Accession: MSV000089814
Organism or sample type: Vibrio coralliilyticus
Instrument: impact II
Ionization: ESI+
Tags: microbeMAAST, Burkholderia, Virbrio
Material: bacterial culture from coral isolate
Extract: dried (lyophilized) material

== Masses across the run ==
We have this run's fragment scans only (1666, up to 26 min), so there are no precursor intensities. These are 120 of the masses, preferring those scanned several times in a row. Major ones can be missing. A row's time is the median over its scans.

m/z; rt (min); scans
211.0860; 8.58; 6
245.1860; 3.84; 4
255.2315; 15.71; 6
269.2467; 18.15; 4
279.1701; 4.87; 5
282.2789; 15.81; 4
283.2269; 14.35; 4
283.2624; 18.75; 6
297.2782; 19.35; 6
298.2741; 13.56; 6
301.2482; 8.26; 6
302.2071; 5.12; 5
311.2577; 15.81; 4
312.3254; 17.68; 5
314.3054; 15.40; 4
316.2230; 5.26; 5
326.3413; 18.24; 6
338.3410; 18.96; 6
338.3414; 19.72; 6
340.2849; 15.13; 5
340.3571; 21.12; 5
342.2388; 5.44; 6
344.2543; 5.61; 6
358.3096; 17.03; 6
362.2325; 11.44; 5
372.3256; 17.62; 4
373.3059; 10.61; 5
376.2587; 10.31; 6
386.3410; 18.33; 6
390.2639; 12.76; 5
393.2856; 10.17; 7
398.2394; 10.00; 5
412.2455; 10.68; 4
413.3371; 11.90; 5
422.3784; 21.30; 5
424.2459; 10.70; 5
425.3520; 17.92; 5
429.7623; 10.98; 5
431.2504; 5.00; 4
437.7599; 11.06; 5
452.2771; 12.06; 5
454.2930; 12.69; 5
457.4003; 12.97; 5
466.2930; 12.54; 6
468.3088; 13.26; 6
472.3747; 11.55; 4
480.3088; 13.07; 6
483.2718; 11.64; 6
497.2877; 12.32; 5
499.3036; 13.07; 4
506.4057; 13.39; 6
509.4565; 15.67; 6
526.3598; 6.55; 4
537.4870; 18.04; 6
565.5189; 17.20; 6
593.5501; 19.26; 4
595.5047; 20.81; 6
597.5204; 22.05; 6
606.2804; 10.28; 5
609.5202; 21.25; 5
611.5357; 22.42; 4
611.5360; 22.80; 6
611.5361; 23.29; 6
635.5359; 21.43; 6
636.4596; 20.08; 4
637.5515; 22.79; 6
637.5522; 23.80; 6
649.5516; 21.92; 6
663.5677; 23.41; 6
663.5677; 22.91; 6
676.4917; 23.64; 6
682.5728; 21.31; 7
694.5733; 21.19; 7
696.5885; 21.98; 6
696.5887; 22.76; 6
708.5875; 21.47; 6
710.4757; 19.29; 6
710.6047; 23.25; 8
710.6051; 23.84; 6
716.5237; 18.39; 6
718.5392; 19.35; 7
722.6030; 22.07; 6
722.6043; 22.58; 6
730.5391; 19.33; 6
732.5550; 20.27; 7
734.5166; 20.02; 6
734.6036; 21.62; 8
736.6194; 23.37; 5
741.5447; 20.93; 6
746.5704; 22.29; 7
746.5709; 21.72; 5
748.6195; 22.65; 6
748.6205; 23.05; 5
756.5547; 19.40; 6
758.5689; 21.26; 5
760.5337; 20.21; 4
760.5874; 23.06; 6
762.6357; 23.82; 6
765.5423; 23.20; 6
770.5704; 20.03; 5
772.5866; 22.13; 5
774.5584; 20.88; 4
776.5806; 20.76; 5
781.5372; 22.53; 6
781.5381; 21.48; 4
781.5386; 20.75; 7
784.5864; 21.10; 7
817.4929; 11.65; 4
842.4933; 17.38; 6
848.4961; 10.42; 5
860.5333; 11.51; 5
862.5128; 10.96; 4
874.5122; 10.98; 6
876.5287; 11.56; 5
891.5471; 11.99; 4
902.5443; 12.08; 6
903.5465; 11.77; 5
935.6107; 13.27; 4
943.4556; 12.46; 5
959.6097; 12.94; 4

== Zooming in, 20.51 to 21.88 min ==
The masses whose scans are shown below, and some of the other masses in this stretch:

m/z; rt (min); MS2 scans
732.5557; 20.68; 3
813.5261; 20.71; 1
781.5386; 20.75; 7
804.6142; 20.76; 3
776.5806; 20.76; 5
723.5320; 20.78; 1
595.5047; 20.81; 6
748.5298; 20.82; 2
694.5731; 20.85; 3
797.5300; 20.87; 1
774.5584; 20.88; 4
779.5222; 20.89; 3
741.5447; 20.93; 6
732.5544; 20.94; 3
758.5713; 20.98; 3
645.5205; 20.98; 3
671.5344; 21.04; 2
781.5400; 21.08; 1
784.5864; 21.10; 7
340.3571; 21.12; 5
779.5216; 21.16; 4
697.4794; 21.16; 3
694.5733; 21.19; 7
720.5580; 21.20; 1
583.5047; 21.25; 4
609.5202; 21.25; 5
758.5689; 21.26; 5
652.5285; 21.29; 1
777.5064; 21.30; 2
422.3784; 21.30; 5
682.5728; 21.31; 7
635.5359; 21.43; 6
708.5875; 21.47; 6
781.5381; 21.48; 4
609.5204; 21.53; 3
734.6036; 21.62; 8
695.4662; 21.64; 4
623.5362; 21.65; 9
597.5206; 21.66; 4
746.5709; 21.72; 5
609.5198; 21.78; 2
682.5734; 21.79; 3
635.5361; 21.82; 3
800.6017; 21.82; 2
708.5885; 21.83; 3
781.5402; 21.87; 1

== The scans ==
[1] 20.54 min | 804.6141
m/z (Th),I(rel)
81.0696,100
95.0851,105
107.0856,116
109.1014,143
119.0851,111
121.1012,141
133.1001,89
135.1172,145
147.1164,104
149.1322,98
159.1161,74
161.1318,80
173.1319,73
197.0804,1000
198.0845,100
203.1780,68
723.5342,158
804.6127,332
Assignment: By mass alone: 121.1012 C9H13+, 119.0851 C9H11+, 109.1014 C8H13+, 107.0856 C8H11+, 95.0851 C7H11+.

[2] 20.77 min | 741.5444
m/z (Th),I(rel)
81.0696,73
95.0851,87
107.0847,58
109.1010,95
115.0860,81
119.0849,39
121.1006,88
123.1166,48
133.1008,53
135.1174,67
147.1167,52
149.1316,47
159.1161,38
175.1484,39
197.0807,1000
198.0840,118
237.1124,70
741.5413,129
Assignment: By mass alone: 121.1006 C9H13+, 115.0860 C5H11N2O+, 109.1010 C8H13+, 95.0851 C7H11+, 81.0696 C6H9+.

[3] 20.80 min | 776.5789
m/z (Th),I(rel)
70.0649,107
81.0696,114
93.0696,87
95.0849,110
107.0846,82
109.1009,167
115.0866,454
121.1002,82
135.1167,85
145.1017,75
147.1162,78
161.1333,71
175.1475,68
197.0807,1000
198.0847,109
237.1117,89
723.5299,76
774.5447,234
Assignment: By mass alone: 115.0866 C5H11N2O+, 109.1009 C8H13+, 95.0849 C7H11+, 81.0696 C6H9+, 70.0649 C4H8N+.

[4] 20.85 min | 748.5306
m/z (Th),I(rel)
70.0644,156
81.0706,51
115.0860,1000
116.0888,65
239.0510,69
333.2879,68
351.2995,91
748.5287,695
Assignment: By mass alone: 115.0860 C5H11N2O+, 70.0644 C4H8N+.

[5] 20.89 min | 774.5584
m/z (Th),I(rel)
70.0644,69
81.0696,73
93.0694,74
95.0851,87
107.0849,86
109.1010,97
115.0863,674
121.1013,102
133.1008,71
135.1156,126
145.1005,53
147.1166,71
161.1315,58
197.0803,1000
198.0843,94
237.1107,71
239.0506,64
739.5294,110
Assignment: By mass alone: 135.1156 C10H15+, 121.1013 C9H13+, 115.0863 C5H11N2O+, 109.1010 C8H13+, 95.0851 C7H11+.

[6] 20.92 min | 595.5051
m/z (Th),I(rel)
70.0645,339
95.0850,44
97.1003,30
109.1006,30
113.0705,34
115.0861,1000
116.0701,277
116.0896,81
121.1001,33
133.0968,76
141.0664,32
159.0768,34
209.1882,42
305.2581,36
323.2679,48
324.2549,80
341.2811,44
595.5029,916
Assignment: Fragments: 116.0701 C5H10NO2+, 115.0861 C5H11N2O+, 70.0645 C4H8N+. C35H67N2O5+; most likely C35H66N2O5 as [M+H]+. No structure assigned. (p = 0.97) Class: Carboxylic acids and derivatives.

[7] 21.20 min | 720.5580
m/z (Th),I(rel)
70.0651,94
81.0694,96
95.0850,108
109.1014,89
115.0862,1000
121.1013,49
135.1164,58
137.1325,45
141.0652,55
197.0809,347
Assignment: By mass alone: 115.0862 C5H11N2O+, 109.1014 C8H13+, 95.0850 C7H11+, 81.0694 C6H9+, 70.0651 C4H8N+.

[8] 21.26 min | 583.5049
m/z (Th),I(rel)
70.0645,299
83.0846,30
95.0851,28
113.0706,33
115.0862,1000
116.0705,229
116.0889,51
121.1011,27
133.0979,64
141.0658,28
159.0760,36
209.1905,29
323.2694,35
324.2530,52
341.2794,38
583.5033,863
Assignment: Peaks explained: 324.2530 C19H34NO3+, 116.0705 C5H10NO2+, 115.0862 C5H11N2O+, 70.0645 C4H8N+. Tentatively CCCCCCCCCCCCCCC(=O)OC(CCCCCC)CCCCCCC(=O)NC(CCCN)C(=O)O or a related isomer (C34H66N2O5, [M+H]+). (p = 0.53). Class: Carboxylic acids and derivatives.
Structure candidates for C34H66N2O5 [M+H]+, most likely first: CCCCCCCCCCCCCCC(=O)OC(CCCCCC)CCCCCCC(=O)NC(CCCN)C(=O)O: 0.15; CCCCCCCCCCCC(CC(=O)NC(CCCN)C(=O)O)OC(=O)CCCCCCCCCCCC(C)C (in silico): 0.05; not listed: 0.80

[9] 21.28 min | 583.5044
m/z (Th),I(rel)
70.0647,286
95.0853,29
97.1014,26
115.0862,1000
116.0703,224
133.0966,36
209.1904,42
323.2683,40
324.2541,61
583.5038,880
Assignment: Assigned product ions: 323.2683 C19H35N2O2+, 116.0703 C5H10NO2+, 115.0862 C5H11N2O+, 70.0647 C4H8N+. Composition C34H67N2O5+; not identified further. (p = 1.00) Class: Carboxylic acids and derivatives.

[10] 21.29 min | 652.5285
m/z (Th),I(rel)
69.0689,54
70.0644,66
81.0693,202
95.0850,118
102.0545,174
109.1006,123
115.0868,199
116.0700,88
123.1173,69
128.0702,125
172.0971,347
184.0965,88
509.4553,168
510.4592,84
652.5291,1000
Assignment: By mass alone: 128.0702 C6H10NO2+, 115.0868 C5H11N2O+, 109.1006 C8H13+, 102.0545 C4H8NO2+, 81.0693 C6H9+.

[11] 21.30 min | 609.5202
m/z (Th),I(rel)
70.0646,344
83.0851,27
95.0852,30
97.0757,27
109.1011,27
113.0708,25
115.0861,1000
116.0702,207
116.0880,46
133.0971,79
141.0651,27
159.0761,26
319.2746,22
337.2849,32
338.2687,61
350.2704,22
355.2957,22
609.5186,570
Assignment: Assigned product ions: 338.2687 C20H36NO3+, 133.0971 C5H13N2O2+, 116.0702 C5H10NO2+, 115.0861 C5H11N2O+, 70.0646 C4H8N+. C36H69N2O5+; most likely C36H68N2O5 as [M+H]+. No structure assigned. (p = 0.98). Class: Carboxylic acids and derivatives.
Structure candidates for C36H68N2O5 [M+H]+, most likely first: CCCCCCC=CCCCCCCCC(=O)OC(CCCCCCC)CCCCCCC(=O)NC(CCCN)C(=O)O: 0.15; CCCCCC=CCCCCCCCC(=O)OC(CCCCCCCC)CCCCCCC(=O)NC(CCCN)C(=O)O: 0.04; CCCCCCC=CCCCCCCCC(=O)OC(CCCCCCCCCCCC)CC(=O)NC(CCCN)C(=O)O (in silico): 0.04; CCCCCCC=CCCCCCCCC(=O)OC(CCCCCCCC)CCCCCC(=O)NC(CCCN)C(=O)O (in silico): 0.03; not listed: 0.74

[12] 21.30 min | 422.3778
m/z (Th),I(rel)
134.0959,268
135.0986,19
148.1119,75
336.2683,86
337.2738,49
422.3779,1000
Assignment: Peaks explained: 336.2683 C24H34N+, 148.1119 C10H14N+, 134.0959 C9H12N+. C30H48N+; most likely C30H47N as [M+H]+. No structure assigned. (p = 0.72) Class: Benzene and substituted derivatives.

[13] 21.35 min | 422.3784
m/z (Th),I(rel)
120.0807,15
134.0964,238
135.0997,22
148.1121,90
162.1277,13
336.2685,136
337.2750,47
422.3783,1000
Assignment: Assigned product ions: 336.2685 C24H34N+, 148.1121 C10H14N+, 134.0964 C9H12N+. C30H48N+; most likely C30H47N as [M+H]+. No structure assigned. (p = 0.72) Class: Benzene and substituted derivatives.

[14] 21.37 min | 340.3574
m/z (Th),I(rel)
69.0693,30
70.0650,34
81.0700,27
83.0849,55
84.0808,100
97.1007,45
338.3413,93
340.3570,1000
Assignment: Fragment formulas: 97.1007 C7H13+, 84.0808 C5H10N+, 83.0849 C6H11+, 81.0700 C6H9+, 70.0650 C4H8N+, 69.0693 C5H9+. Composition C22H46NO+; not identified further. (p = 0.97).
Structure candidates for C22H45NO [M+H]+, most likely first: Docosanamide, CCCCCCCCCCCCCCCCCCCCCC(N)=O: 0.16; not listed: 0.84

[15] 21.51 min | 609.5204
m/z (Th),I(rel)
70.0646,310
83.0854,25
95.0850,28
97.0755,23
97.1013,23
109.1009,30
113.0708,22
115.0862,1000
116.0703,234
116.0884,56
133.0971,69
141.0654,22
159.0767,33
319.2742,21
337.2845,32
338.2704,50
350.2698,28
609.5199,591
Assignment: C36H69N2O5+; most likely C36H68N2O5 as [M+H]+. No structure assigned. (p = 0.98). Class: Carboxylic acids and derivatives.
Structure candidates for C36H68N2O5 [M+H]+, most likely first: CCCCCCC=CCCCCCCCC(=O)OC(CCCCCCC)CCCCCCC(=O)NC(CCCN)C(=O)O: 0.15; CCCCCC=CCCCCCCCC(=O)OC(CCCCCCCC)CCCCCCC(=O)NC(CCCN)C(=O)O: 0.04; CCCCCCC=CCCCCCCCC(=O)OC(CCCCCCCCCCCC)CC(=O)NC(CCCN)C(=O)O (in silico): 0.04; CCCCCCC=CCCCCCCCC(=O)OC(CCCCCCCC)CCCCCC(=O)NC(CCCN)C(=O)O (in silico): 0.03; not listed: 0.74

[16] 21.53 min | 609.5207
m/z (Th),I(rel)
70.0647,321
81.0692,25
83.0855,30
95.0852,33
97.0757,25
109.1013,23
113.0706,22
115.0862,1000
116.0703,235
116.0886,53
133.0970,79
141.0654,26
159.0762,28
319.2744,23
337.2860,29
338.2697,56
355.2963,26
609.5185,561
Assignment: Fragments: 133.0970 C5H13N2O2+, 116.0703 C5H10NO2+, 115.0862 C5H11N2O+, 70.0647 C4H8N+. C36H69N2O5+; most likely C36H68N2O5 as [M+H]+. No structure assigned. (p = 0.98). Class: Carboxylic acids and derivatives.
Structure candidates for C36H68N2O5 [M+H]+, most likely first: CCCCCCC=CCCCCCCCC(=O)OC(CCCCCCC)CCCCCCC(=O)NC(CCCN)C(=O)O: 0.15; CCCCCC=CCCCCCCCC(=O)OC(CCCCCCCC)CCCCCCC(=O)NC(CCCN)C(=O)O: 0.04; CCCCCCC=CCCCCCCCC(=O)OC(CCCCCCCCCCCC)CC(=O)NC(CCCN)C(=O)O (in silico): 0.04; CCCCCCC=CCCCCCCCC(=O)OC(CCCCCCCC)CCCCCC(=O)NC(CCCN)C(=O)O (in silico): 0.03; not listed: 0.74

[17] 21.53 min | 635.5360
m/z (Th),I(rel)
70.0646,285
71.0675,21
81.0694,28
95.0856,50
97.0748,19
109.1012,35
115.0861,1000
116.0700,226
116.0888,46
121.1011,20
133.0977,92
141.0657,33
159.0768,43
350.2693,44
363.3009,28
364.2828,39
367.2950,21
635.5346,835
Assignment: Fragment formulas: 116.0700 C5H10NO2+, 115.0861 C5H11N2O+, 70.0646 C4H8N+. Ion formula probably C38H71N2O5+. (p = 0.69).
Structure candidates for C38H70N2O5 [M+H]+, most likely first: CCCCCC=CCC=CCCCCCCCCCCCC(=O)OC(CCCC)CCCCCC(=O)NC(CCCN)C(=O)O: 0.06; CCCCCCC=CCC=CCCCCCCCC(=O)OC(CCCCCC)CCCCCCC(=O)NC(CCCN)C(=O)O: 0.04; CCCCCC=CCC=CCCCCCCCCCC(=O)OC(CCCCCC)CCCCCC(=O)NC(CCCN)C(=O)O: 0.04; CCCCCCC=CCC=CCCCCCCCCCC(=O)OC(CCCCC)CCCCCC(=O)NC(CCCN)C(=O)O: 0.04; not listed: 0.82

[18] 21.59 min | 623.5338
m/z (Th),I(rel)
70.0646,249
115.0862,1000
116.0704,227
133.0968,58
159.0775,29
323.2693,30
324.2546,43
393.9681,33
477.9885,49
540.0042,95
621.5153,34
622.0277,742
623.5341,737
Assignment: Assigned product ions: 133.0968 C5H13N2O2+, 116.0704 C5H10NO2+, 115.0862 C5H11N2O+, 70.0646 C4H8N+. C37H71N2O5+; most likely C37H70N2O5 as [M+H]+. No structure assigned. (p = 0.95). Class: Carboxylic acids and derivatives.
Structure candidates for C37H70N2O5 [M+H]+, most likely first: CCCCCCC=CCCCCCCCC(=O)OC(CCCCCCCCCCCCC)CC(=O)NC(CCCN)C(=O)O (in silico): 0.12; CCCCCCC=CCCCCCCCC(=O)OC(CCCCCCCC)CCCCCCC(=O)NC(CCCN)C(=O)O: 0.10; CCCCCCC=CCCCCCCCC(=O)OC(CCCCCCC)CCCCCCCC(=O)NC(CCCN)C(=O)O (in silico): 0.03; not listed: 0.75

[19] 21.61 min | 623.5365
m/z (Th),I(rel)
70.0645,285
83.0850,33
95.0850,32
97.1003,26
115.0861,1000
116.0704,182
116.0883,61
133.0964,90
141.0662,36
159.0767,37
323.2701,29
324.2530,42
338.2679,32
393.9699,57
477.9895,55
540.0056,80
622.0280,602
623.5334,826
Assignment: Fragment formulas: 115.0861 C5H11N2O+, 70.0645 C4H8N+. C37H71N2O5+; most likely C37H70N2O5 as [M+H]+. No structure assigned. (p = 0.96). Class: Carboxylic acids and derivatives.
Structure candidates for C37H70N2O5 [M+H]+, most likely first: CCCCCCC=CCCCCCCCC(=O)OC(CCCCCCCCCCCCC)CC(=O)NC(CCCN)C(=O)O (in silico): 0.12; CCCCCCC=CCCCCCCCC(=O)OC(CCCCCCCC)CCCCCCC(=O)NC(CCCN)C(=O)O: 0.10; CCCCCCC=CCCCCCCCC(=O)OC(CCCCCCC)CCCCCCCC(=O)NC(CCCN)C(=O)O (in silico): 0.03; not listed: 0.75

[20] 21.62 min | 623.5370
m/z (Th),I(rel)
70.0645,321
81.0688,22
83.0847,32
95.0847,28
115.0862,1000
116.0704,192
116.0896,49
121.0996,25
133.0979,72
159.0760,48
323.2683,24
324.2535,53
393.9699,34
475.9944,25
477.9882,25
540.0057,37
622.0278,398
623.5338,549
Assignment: C37H71N2O5+; most likely C37H70N2O5 as [M+H]+. No structure assigned. (p = 0.96). Class: Carboxylic acids and derivatives.
Structure candidates for C37H70N2O5 [M+H]+, most likely first: CCCCCCC=CCCCCCCCC(=O)OC(CCCCCCCCCCCCC)CC(=O)NC(CCCN)C(=O)O (in silico): 0.12; CCCCCCC=CCCCCCCCC(=O)OC(CCCCCCCC)CCCCCCC(=O)NC(CCCN)C(=O)O: 0.10; CCCCCCC=CCCCCCCCC(=O)OC(CCCCCCC)CCCCCCCC(=O)NC(CCCN)C(=O)O (in silico): 0.03; not listed: 0.75

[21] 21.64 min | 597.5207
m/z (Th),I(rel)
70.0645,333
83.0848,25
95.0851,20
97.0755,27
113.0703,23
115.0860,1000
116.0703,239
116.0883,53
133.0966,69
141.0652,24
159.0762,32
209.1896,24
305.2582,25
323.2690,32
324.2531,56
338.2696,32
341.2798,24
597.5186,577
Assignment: Fragments: 116.0703 C5H10NO2+, 115.0860 C5H11N2O+, 70.0645 C4H8N+. C35H69N2O5+; most likely C35H68N2O5 as [M+H]+. No structure assigned. (p = 0.99). Class: Carboxylic acids and derivatives.
Structure candidates for C35H68N2O5 [M+H]+, most likely first: CCCCCCCCCCCCCCCC(=O)OC(CCCCCCCCCCC)CC(=O)NC(CCCN)C(=O)O (in silico): 0.17; CCCCCCCCCCCCCCCC(=O)OC(CCCCCC)CCCCCCC(=O)NC(CCCN)C(=O)O: 0.13; not listed: 0.70

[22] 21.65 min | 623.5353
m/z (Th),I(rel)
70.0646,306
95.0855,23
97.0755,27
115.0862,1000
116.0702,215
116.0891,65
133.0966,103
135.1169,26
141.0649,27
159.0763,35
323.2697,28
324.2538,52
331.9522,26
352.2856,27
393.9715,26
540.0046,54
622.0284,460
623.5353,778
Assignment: Assigned product ions: 116.0702 C5H10NO2+, 115.0862 C5H11N2O+, 70.0646 C4H8N+. C37H71N2O5+; most likely C37H70N2O5 as [M+H]+. No structure assigned. (p = 0.96). Class: Carboxylic acids and derivatives.
Structure candidates for C37H70N2O5 [M+H]+, most likely first: CCCCCCC=CCCCCCCCC(=O)OC(CCCCCCCCCCCCC)CC(=O)NC(CCCN)C(=O)O (in silico): 0.12; CCCCCCC=CCCCCCCCC(=O)OC(CCCCCCCC)CCCCCCC(=O)NC(CCCN)C(=O)O: 0.10; CCCCCCC=CCCCCCCCC(=O)OC(CCCCCCC)CCCCCCCC(=O)NC(CCCN)C(=O)O (in silico): 0.03; not listed: 0.75

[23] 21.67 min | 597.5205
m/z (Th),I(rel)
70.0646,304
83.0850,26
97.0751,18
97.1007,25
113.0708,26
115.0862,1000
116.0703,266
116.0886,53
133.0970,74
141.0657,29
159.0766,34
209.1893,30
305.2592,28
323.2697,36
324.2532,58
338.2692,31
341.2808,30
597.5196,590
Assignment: Fragments: 115.0862 C5H11N2O+, 70.0646 C4H8N+. C35H69N2O5+; most likely C35H68N2O5 as [M+H]+. No structure assigned. (p = 0.99). Class: Carboxylic acids and derivatives.
Structure candidates for C35H68N2O5 [M+H]+, most likely first: CCCCCCCCCCCCCCCC(=O)OC(CCCCCCCCCCC)CC(=O)NC(CCCN)C(=O)O (in silico): 0.17; CCCCCCCCCCCCCCCC(=O)OC(CCCCCC)CCCCCCC(=O)NC(CCCN)C(=O)O: 0.13; not listed: 0.70

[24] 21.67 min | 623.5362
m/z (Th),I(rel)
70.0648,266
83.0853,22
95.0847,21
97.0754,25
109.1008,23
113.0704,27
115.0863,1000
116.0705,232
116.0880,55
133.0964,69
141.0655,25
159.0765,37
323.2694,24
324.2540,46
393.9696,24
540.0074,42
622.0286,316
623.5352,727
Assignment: Assigned ions: 133.0964 C5H13N2O2+, 116.0705 C5H10NO2+, 115.0863 C5H11N2O+, 70.0648 C4H8N+. C37H71N2O5+; most likely C37H70N2O5 as [M+H]+. No structure assigned. (p = 0.96). Class: Carboxylic acids and derivatives.
Structure candidates for C37H70N2O5 [M+H]+, most likely first: CCCCCCC=CCCCCCCCC(=O)OC(CCCCCCCCCCCCC)CC(=O)NC(CCCN)C(=O)O (in silico): 0.12; CCCCCCC=CCCCCCCCC(=O)OC(CCCCCCCC)CCCCCCC(=O)NC(CCCN)C(=O)O: 0.10; CCCCCCC=CCCCCCCCC(=O)OC(CCCCCCC)CCCCCCCC(=O)NC(CCCN)C(=O)O (in silico): 0.03; not listed: 0.75

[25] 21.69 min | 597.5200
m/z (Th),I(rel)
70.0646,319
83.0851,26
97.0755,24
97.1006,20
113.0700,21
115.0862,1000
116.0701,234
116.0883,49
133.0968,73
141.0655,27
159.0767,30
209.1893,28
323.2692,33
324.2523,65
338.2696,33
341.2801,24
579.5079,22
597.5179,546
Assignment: Assigned ions: 324.2523 C19H34NO3+, 133.0968 C5H13N2O2+, 116.0701 C5H10NO2+, 115.0862 C5H11N2O+, 70.0646 C4H8N+. C35H69N2O5+; most likely C35H68N2O5 as [M+H]+. No structure assigned. (p = 0.99). Class: Carboxylic acids and derivatives.
Structure candidates for C35H68N2O5 [M+H]+, most likely first: CCCCCCCCCCCCCCCC(=O)OC(CCCCCCCCCCC)CC(=O)NC(CCCN)C(=O)O (in silico): 0.17; CCCCCCCCCCCCCCCC(=O)OC(CCCCCC)CCCCCCC(=O)NC(CCCN)C(=O)O: 0.13; not listed: 0.70

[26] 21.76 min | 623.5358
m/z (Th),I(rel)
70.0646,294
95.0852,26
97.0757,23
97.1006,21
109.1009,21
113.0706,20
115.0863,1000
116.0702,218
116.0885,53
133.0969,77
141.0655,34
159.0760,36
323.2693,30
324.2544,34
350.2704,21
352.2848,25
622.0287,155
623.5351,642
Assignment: C37H71N2O5+; most likely C37H70N2O5 as [M+H]+. No structure assigned. (p = 0.97). Class: Carboxylic acids and derivatives.
Structure candidates for C37H70N2O5 [M+H]+, most likely first: CCCCCCC=CCCCCCCCC(=O)OC(CCCCCCCCCCCCC)CC(=O)NC(CCCN)C(=O)O (in silico): 0.12; CCCCCCC=CCCCCCCCC(=O)OC(CCCCCCCC)CCCCCCC(=O)NC(CCCN)C(=O)O: 0.10; CCCCCCC=CCCCCCCCC(=O)OC(CCCCCCC)CCCCCCCC(=O)NC(CCCN)C(=O)O (in silico): 0.03; not listed: 0.75

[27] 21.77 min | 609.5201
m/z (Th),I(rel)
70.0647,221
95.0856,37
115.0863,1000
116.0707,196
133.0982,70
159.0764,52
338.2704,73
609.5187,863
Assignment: Fragments: 159.0764 C6H11N2O3+, 116.0707 C5H10NO2+, 115.0863 C5H11N2O+, 70.0647 C4H8N+. C36H69N2O5+; most likely C36H68N2O5 as [M+H]+. No structure assigned. (p = 1.00). Class: Carboxylic acids and derivatives.
Structure candidates for C36H68N2O5 [M+H]+, most likely first: CCCCCCC=CCCCCCCCC(=O)OC(CCCCCCC)CCCCCCC(=O)NC(CCCN)C(=O)O: 0.15; CCCCCC=CCCCCCCCC(=O)OC(CCCCCCCC)CCCCCCC(=O)NC(CCCN)C(=O)O: 0.04; CCCCCCC=CCCCCCCCC(=O)OC(CCCCCCCCCCCC)CC(=O)NC(CCCN)C(=O)O (in silico): 0.04; CCCCCCC=CCCCCCCCC(=O)OC(CCCCCCCC)CCCCCC(=O)NC(CCCN)C(=O)O (in silico): 0.03; not listed: 0.74

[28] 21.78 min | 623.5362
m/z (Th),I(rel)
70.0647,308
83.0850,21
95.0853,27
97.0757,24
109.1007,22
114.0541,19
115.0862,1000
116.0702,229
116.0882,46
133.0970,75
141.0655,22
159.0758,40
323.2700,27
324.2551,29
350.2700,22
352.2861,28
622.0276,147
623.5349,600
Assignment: C37H71N2O5+; most likely C37H70N2O5 as [M+H]+. No structure assigned. (p = 0.97). Class: Carboxylic acids and derivatives.
Structure candidates for C37H70N2O5 [M+H]+, most likely first: CCCCCCC=CCCCCCCCC(=O)OC(CCCCCCCCCCCCC)CC(=O)NC(CCCN)C(=O)O (in silico): 0.12; CCCCCCC=CCCCCCCCC(=O)OC(CCCCCCCC)CCCCCCC(=O)NC(CCCN)C(=O)O: 0.10; CCCCCCC=CCCCCCCCC(=O)OC(CCCCCCC)CCCCCCCC(=O)NC(CCCN)C(=O)O (in silico): 0.03; not listed: 0.75

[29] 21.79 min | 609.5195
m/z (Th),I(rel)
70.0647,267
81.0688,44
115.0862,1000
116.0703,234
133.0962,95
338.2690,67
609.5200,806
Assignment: Assigned product ions: 115.0862 C5H11N2O+, 70.0647 C4H8N+. C36H69N2O5+; most likely C36H68N2O5 as [M+H]+. No structure assigned. (p = 1.00). Class: Carboxylic acids and derivatives.
Structure candidates for C36H68N2O5 [M+H]+, most likely first: CCCCCCC=CCCCCCCCC(=O)OC(CCCCCCC)CCCCCCC(=O)NC(CCCN)C(=O)O: 0.15; CCCCCC=CCCCCCCCC(=O)OC(CCCCCCCC)CCCCCCC(=O)NC(CCCN)C(=O)O: 0.04; CCCCCCC=CCCCCCCCC(=O)OC(CCCCCCCCCCCC)CC(=O)NC(CCCN)C(=O)O (in silico): 0.04; CCCCCCC=CCCCCCCCC(=O)OC(CCCCCCCC)CCCCCC(=O)NC(CCCN)C(=O)O (in silico): 0.03; not listed: 0.74

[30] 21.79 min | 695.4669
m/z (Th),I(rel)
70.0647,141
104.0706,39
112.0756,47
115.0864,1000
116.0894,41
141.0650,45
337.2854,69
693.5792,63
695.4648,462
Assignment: By mass alone: 115.0864 C5H11N2O+, 70.0647 C4H8N+.

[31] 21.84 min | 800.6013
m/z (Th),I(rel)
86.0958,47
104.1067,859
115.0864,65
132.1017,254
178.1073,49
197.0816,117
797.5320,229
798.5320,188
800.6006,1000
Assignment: Ion formula probably C48H82NO8+.

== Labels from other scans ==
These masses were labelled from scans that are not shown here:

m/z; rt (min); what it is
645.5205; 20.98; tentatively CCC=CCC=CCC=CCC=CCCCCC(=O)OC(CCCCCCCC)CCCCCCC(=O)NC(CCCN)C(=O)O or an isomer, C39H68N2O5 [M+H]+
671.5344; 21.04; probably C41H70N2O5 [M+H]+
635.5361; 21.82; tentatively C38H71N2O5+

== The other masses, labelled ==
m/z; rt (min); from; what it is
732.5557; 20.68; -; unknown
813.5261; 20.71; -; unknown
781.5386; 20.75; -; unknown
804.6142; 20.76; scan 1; unknown
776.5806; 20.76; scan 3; unknown
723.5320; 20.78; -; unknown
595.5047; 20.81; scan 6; probably C35H66N2O5 [M+H]+
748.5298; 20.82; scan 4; unknown
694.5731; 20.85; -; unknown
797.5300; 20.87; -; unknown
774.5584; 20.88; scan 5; unknown
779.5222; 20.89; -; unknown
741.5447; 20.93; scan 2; unknown
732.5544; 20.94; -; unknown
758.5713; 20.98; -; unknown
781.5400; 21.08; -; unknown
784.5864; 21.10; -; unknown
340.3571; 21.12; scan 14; C22H46NO+
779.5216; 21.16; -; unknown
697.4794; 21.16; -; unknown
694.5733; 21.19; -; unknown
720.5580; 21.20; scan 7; unknown
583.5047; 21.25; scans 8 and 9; tentatively CCCCCCCCCCCCCCC(=O)OC(CCCCCC)CCCCCCC(=O)NC(CCCN)C(=O)O or an isomer, C34H66N2O5 [M+H]+
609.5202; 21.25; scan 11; probably C36H68N2O5 [M+H]+
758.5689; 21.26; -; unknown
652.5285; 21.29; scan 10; unknown
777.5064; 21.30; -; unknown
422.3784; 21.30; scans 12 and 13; probably C30H47N [M+H]+
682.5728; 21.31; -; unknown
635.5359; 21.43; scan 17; tentatively C38H71N2O5+
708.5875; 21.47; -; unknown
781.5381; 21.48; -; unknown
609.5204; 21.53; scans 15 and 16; probably C36H68N2O5 [M+H]+
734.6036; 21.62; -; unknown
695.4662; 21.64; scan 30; unknown
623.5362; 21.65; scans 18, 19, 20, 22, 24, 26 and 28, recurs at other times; probably C37H70N2O5 [M+H]+ (perhaps background, or a peak's tail)
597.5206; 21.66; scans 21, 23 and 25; probably C35H68N2O5 [M+H]+
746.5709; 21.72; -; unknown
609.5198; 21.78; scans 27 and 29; probably C36H68N2O5 [M+H]+
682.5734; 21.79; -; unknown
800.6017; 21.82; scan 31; tentatively C48H82NO8+
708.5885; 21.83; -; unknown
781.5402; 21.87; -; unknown